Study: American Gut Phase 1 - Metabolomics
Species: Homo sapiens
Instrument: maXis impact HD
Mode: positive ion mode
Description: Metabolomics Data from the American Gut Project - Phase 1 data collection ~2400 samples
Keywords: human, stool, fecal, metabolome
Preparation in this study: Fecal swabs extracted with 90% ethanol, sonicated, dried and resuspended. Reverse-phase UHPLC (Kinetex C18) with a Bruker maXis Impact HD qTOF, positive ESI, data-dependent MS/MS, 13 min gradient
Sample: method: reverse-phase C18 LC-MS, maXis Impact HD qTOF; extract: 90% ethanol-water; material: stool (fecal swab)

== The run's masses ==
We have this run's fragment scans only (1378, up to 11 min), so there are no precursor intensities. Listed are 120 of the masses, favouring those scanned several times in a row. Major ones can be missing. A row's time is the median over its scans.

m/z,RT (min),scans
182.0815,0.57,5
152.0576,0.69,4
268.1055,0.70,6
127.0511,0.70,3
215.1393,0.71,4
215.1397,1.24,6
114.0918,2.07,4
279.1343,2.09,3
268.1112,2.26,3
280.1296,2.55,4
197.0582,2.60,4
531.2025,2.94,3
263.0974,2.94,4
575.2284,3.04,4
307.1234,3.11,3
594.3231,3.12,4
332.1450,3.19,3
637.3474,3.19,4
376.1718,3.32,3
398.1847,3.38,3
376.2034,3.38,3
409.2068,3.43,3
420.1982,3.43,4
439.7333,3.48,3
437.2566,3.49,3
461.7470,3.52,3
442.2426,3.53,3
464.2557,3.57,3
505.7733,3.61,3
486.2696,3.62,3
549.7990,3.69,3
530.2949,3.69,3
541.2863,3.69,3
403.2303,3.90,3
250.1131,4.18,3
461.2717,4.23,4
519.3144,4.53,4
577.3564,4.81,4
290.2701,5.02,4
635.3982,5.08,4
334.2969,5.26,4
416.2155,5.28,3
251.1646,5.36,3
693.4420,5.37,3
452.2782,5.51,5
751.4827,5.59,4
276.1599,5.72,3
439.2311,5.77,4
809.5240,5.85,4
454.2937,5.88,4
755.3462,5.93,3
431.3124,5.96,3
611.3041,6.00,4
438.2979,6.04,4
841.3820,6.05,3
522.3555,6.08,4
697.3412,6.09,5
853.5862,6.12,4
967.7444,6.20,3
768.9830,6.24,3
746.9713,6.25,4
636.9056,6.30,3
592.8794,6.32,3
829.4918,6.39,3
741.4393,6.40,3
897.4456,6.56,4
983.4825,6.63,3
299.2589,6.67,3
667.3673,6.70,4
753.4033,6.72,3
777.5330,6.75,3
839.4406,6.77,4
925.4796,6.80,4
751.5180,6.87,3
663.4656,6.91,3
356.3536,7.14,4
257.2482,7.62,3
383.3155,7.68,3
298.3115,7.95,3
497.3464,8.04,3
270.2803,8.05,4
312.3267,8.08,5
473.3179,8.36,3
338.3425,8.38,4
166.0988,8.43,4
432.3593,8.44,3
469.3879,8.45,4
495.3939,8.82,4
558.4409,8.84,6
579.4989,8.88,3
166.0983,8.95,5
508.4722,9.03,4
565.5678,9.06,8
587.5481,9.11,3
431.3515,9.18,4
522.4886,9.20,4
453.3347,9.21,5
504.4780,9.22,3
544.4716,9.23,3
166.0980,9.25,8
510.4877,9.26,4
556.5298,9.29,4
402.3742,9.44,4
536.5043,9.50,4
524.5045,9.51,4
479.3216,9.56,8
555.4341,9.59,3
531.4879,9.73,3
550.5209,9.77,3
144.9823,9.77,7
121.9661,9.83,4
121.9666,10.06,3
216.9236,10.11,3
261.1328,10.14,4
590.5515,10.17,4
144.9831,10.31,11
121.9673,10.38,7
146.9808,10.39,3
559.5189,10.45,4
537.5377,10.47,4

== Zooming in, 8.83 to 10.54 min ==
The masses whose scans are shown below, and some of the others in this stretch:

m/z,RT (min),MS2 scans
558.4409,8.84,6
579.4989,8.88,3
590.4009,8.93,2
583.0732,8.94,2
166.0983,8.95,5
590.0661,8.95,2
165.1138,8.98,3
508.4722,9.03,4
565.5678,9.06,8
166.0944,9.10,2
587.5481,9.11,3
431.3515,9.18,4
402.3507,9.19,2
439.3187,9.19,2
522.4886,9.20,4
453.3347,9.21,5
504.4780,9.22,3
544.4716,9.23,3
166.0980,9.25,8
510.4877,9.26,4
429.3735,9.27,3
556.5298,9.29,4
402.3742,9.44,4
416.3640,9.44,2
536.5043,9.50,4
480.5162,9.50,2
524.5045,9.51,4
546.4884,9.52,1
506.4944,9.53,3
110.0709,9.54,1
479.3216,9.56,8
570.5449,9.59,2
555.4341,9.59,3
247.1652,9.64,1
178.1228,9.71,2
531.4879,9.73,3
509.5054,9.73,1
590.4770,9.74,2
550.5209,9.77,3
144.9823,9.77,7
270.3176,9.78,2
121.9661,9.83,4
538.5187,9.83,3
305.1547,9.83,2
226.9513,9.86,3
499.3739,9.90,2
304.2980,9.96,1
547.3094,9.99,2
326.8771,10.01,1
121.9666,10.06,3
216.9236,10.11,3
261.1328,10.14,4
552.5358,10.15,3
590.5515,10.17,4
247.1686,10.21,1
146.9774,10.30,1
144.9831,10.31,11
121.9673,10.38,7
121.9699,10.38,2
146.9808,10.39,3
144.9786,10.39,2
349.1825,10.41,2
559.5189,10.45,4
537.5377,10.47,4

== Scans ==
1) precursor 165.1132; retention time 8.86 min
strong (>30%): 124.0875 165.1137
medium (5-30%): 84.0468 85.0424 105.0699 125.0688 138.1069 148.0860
Composition C8H13N4+; not identified further. Confidence 1.00.
Fragment ions:
- 165.1137 = C8H13N4+ (precursor)
- 148.0860 = C8H10N3+ (NH3 lost)
- 124.0875 = C6H10N3+ (C2H3N lost)

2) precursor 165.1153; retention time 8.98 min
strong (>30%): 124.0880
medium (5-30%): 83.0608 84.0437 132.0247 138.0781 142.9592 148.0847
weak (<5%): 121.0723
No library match. Formula: undetermined. Fragments with one fitting formula: 83.0608 C4H7N2+.

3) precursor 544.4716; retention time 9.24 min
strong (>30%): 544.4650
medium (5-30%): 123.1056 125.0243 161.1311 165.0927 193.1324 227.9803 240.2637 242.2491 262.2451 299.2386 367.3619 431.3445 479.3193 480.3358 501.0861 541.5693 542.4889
Composition C33H63NNaO3+; not identified further. Another ion of the same compound would help confirm this.

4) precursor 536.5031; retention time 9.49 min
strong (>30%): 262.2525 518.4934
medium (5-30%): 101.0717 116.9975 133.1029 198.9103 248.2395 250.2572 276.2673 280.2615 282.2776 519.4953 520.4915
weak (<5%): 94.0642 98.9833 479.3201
Ion C34H66NO3+, likely [M+H]+ of C34H65NO3; structure open. Confidence 0.95. Likely class: Sphingolipids.
Fragment ions:
- 518.4934 = C34H64NO2+ (H2O lost)
- 282.2776 = C18H36NO+
- 280.2615 = C18H34NO+
- 276.2673 = C19H34N+
- 262.2525 = C18H32N+
- 94.0642 = C6H8N+

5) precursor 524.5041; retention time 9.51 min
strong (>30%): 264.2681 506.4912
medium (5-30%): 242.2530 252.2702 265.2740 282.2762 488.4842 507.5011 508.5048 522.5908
Level 3: Cer 18:1;O2/15:0 | C33H65NO3 | [M+H]+. Double-bond positions are not determined.
Fragment ions:
- 506.4912 = C33H64NO2+ (H2O lost)
- 488.4842 = C33H62NO+ (2 H2O lost)
- 264.2681 = C18H34N+

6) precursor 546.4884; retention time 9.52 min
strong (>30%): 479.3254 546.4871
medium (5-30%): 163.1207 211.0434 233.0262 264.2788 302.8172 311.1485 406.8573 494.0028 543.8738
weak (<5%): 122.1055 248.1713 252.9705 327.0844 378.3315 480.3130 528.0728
Appears at about the same time as scan 5, and together they fit one molecule, C33H65NO3, as [M+H]+ there and [M+Na]+ here. So this ion is probably C33H65NNaO3+.

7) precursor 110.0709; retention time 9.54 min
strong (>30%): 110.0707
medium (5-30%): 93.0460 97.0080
Composition C5H8N3+; not identified further. A better scan would help confirm this.

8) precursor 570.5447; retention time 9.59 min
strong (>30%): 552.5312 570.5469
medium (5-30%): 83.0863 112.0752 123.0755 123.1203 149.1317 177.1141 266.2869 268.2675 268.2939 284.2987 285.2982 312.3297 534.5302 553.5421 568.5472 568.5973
Likely the lipid Cer 35:0;O3 (C35H71NO4, [M+H]+).

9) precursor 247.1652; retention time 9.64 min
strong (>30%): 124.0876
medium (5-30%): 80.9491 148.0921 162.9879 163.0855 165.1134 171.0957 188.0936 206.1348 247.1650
Composition C12H19N6+; not identified further. Confidence 0.92.
Fragment ions:
- 247.1650 = C12H19N6+ (precursor)
- 188.0936 = C9H10N5+ (C3H9N lost)
- 165.1134 = C8H13N4+ (C4H6N2 lost)
- 124.0876 = C6H10N3+ (C6H9N3 lost)

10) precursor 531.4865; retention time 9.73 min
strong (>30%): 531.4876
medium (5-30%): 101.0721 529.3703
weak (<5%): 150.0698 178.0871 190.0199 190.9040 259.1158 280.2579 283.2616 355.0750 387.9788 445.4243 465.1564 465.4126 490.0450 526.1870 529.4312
Best ion formula, uncertain: C32H64N2NaO2+. Another ion of the same compound would help confirm this.

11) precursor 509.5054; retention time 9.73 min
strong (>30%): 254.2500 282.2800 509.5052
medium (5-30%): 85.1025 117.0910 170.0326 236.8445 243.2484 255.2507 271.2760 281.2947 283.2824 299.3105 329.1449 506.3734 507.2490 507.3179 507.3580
Best ion formula, uncertain: C32H65N2O2+. A better scan would help confirm this.

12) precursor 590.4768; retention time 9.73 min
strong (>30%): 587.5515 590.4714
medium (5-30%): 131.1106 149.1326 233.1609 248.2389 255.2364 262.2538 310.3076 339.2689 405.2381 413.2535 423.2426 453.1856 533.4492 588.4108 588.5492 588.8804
Best ion formula, uncertain: C34H65NNaO5+. Another ion of the same compound would help confirm this.

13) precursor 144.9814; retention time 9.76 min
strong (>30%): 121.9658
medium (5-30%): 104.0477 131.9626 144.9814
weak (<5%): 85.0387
Best ion formula, uncertain: C2H7ClO3P+. A better scan would help confirm this. Some main peaks are unassigned, so the spectrum may be mixed.

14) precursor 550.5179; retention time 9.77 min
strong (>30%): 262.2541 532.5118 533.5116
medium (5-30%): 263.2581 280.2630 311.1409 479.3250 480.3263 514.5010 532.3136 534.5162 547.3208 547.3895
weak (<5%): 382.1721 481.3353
Composition C35H68NO3+; not identified further.

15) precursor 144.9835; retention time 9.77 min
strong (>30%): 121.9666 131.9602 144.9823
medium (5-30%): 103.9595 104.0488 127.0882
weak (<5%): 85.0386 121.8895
Best ion formula, uncertain: C5H2N2NaS+. A better scan would help confirm this. Some main peaks are unassigned, so the spectrum may be mixed.

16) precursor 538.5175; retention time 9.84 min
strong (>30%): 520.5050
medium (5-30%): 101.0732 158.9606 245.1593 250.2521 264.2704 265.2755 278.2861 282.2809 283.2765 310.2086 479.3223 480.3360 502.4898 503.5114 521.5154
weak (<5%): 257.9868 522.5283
Ion C34H68NO3+, likely [M+H]+ of C34H67NO3; structure open. Confidence 0.98.
Fragment ions:
- 520.5050 = C34H66NO2+ (H2O lost)
- 250.2521 = C17H32N+

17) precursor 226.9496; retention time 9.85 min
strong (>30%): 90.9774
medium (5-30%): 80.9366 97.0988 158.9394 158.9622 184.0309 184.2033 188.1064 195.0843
Likely salt cluster ion. A better scan would help confirm this. Confidence 0.76.

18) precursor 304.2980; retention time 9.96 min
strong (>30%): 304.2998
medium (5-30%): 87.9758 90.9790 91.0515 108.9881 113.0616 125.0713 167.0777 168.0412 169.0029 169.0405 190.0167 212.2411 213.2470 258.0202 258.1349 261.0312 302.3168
Best ion formula, uncertain: C21H38N+. A better scan would help confirm this.

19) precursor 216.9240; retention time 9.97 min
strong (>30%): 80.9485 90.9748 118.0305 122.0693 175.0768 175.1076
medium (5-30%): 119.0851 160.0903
Likely salt cluster ion: C2O2ClF3Na3+. A better scan would help confirm this. Confidence 0.95.

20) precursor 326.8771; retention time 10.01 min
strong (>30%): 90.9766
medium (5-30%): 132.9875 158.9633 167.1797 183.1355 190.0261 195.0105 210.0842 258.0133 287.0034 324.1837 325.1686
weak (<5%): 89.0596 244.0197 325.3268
Likely salt cluster ion: C2H6O6Cl2Na4K+. Confidence 0.96.

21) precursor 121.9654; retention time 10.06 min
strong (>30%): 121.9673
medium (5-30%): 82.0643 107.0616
Likely inorganic or metal-containing ion. A better scan would help confirm this. Confidence 0.56.

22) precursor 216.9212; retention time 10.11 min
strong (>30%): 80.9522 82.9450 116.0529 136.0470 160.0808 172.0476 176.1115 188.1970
Likely salt cluster ion: C2O2ClF3Na3+. A better scan would help confirm this. Confidence 0.94.

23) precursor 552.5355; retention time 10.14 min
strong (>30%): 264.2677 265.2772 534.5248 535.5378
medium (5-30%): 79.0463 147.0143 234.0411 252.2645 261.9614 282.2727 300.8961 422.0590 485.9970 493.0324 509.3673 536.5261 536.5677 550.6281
Ion C35H70NO3+, likely [M+H]+ of C35H69NO3; structure open. Confidence 0.80.
Fragment ions:
- 534.5248 = C35H68NO2+ (H2O lost)
- 264.2677 = C18H34N+

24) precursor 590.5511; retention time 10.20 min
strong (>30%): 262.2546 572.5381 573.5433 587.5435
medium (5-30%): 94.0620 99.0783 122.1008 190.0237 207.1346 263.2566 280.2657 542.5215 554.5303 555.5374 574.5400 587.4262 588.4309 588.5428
A weak lead: Cer 38:3;O2, C38H71NO3, [M+H]+. Confidence 0.58.
Fragment ions:
- 572.5381 = C38H70NO2+ (H2O lost)
- 555.5374 = C38H69NO+•
- 554.5303 = C38H68NO+ (2 H2O lost)

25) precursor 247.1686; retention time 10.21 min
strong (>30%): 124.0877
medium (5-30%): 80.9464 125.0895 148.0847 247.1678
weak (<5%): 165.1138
Best ion formula, uncertain: C16H23O2+. A better scan would help confirm this. Confidence 0.84.

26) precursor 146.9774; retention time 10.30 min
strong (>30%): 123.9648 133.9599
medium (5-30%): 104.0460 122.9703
Likely inorganic or metal-containing ion. Confidence 0.80.

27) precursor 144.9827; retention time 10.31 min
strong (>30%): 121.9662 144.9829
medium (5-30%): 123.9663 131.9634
Likely inorganic or metal-containing ion. Confidence 0.80.

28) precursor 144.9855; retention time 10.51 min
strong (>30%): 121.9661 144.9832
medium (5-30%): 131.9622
Best ion formula, uncertain: C5H2N2NaS+. Some main peaks are unassigned, so the spectrum may be mixed.

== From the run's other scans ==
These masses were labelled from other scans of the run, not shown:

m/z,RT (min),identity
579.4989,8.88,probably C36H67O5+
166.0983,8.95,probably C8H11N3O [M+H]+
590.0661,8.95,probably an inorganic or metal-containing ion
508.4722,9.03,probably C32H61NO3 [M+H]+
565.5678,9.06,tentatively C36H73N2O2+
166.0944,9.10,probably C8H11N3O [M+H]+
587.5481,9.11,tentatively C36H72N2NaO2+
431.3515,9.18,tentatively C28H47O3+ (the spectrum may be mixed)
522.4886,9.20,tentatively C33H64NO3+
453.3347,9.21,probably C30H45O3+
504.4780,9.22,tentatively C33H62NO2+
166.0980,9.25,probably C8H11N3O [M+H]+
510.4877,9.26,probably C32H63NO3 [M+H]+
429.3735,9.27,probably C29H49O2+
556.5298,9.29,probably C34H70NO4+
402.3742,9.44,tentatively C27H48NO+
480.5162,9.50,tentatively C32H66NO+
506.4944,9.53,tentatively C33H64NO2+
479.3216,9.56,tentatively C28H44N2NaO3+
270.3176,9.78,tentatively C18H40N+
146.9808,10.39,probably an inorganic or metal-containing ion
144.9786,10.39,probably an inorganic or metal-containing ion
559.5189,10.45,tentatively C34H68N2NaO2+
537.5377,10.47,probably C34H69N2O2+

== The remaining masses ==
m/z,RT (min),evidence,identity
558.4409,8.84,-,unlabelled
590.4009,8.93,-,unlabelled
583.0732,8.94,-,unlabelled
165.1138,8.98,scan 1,C8H13N4+
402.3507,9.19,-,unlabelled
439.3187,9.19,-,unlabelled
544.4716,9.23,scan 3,probably C33H63NNaO3+
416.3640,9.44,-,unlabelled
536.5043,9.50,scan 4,probably C34H65NO3 [M+H]+
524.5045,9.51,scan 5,"Cer 18:1;O2/15:0, C33H65NO3 [M+H]+"
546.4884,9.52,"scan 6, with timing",probably [M+Na]+ of the molecule that gives 524.5045 (Cer 18:1;O2/15:0)
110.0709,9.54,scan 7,probably C5H8N3+
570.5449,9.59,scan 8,"likely Cer 35:0;O3, C35H71NO4 [M+H]+"
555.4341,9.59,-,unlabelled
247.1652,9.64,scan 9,C12H19N6+
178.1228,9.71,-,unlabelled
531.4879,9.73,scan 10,tentatively C32H64N2NaO2+
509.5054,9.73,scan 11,tentatively C32H65N2O2+
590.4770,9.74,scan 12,tentatively C34H65NNaO5+
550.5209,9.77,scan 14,probably C35H68NO3+
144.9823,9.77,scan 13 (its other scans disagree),tentatively C2H7ClO3P+ (the spectrum may be mixed)
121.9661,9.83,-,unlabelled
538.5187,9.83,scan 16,probably C34H67NO3 [M+H]+
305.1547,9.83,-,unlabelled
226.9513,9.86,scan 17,probably a salt cluster ion
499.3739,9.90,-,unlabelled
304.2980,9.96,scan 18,tentatively C21H38N+
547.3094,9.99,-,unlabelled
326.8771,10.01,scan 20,probably a salt cluster ion
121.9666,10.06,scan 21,probably an inorganic or metal-containing ion
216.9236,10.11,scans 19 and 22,probably a salt cluster ion
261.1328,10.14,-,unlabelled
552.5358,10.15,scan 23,probably C35H69NO3 [M+H]+
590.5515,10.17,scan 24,"tentatively Cer 38:3;O2, C38H71NO3 [M+H]+"
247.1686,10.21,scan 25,tentatively C16H23O2+
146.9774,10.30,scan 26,probably an inorganic or metal-containing ion
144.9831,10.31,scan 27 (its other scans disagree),probably an inorganic or metal-containing ion
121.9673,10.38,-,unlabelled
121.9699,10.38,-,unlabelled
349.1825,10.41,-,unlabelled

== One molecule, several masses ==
- At 9.51 min, 2 masses probably come from one molecule, Cer 18:1;O2/15:0 (C33H65NO3): 524.5045 [M+H]+ and 546.4884 [M+Na]+.